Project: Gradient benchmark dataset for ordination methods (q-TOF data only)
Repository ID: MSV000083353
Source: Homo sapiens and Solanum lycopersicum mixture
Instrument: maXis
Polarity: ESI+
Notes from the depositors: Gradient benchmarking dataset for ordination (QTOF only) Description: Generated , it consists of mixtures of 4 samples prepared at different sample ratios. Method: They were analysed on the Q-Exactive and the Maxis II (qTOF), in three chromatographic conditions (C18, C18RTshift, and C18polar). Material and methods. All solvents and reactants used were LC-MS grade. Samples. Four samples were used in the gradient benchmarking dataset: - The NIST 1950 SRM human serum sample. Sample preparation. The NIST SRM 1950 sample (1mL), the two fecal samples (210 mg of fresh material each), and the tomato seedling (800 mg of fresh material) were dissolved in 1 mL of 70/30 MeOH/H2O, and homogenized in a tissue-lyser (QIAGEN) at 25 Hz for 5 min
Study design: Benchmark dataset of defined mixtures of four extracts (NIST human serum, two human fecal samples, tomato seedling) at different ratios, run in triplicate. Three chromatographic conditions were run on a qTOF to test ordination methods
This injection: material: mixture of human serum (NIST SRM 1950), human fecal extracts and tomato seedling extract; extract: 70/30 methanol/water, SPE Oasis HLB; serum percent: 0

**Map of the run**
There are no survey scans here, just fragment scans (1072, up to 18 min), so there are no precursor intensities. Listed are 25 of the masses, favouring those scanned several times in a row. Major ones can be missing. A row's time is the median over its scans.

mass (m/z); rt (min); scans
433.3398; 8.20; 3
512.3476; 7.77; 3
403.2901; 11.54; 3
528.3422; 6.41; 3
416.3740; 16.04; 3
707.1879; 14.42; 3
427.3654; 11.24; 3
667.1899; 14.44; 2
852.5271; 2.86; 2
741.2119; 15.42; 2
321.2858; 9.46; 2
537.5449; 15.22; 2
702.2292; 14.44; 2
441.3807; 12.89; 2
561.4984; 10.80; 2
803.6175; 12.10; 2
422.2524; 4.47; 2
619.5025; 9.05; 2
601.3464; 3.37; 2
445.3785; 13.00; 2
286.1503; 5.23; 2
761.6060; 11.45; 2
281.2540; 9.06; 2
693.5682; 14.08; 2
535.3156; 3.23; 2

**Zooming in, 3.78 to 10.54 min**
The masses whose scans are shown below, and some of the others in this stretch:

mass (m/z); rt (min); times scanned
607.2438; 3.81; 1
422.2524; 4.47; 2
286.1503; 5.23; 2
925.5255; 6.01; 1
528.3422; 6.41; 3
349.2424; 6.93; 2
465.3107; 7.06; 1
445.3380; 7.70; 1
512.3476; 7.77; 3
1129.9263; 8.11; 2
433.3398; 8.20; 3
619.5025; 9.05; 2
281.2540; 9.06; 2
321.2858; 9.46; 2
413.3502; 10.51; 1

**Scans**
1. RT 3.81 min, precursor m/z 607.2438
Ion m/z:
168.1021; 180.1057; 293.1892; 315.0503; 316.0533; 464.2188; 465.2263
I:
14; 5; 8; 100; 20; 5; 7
Best ion formula, uncertain: C36H35N2O7+. Another ion of the same compound would help confirm this.
Peaks: 464.2188: C31H30NO3+ loss of C5H5NO4; 315.0503: C16H11O7+; 168.1021: C9H14NO2+

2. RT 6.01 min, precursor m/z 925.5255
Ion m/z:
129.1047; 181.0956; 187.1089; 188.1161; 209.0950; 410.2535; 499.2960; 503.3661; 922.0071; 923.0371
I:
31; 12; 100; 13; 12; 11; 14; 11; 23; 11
Tentatively the lipid LPE 16:1 (C21H42NO7P, [2M+Na]+). Another ion of the same compound would help confirm this.

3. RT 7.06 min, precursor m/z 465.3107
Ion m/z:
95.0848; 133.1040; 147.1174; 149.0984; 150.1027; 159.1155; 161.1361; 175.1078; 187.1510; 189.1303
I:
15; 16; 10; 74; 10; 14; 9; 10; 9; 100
Best ion formula, uncertain: C29H41N2O3+. Much of the strong signal is not assigned to this ion.

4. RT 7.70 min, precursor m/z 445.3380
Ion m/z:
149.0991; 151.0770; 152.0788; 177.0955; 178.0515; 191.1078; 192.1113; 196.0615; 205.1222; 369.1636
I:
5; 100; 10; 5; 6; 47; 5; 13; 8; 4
C28H45O4+; most likely C28H44O4 as [M+H]+. No structure assigned. Likely class: Prenol lipids.
Peaks: 205.1222: C13H17O2+; 191.1078: C12H15O2+; 151.0770: C9H11O2+

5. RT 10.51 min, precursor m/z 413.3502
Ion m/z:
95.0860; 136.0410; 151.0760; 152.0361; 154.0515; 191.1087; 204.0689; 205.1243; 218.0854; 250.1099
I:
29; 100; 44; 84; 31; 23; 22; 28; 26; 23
Best ion formula, uncertain: C22H45N4O3+. This spectrum alone may not be enough to confirm it.

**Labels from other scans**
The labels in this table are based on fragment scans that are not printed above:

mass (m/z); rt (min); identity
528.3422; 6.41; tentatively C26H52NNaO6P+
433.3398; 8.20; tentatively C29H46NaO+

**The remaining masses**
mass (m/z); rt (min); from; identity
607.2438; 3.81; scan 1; tentatively C36H35N2O7+
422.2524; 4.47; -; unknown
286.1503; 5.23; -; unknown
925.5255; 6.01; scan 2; tentatively LPE 16:1, C21H42NO7P [2M+Na]+
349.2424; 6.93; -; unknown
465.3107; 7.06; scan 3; tentatively C29H41N2O3+ (the spectrum may be mixed)
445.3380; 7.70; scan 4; probably C28H44O4 [M+H]+
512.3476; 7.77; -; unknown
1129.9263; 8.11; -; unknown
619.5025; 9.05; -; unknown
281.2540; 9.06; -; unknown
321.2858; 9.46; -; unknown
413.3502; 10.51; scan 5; tentatively C22H45N4O3+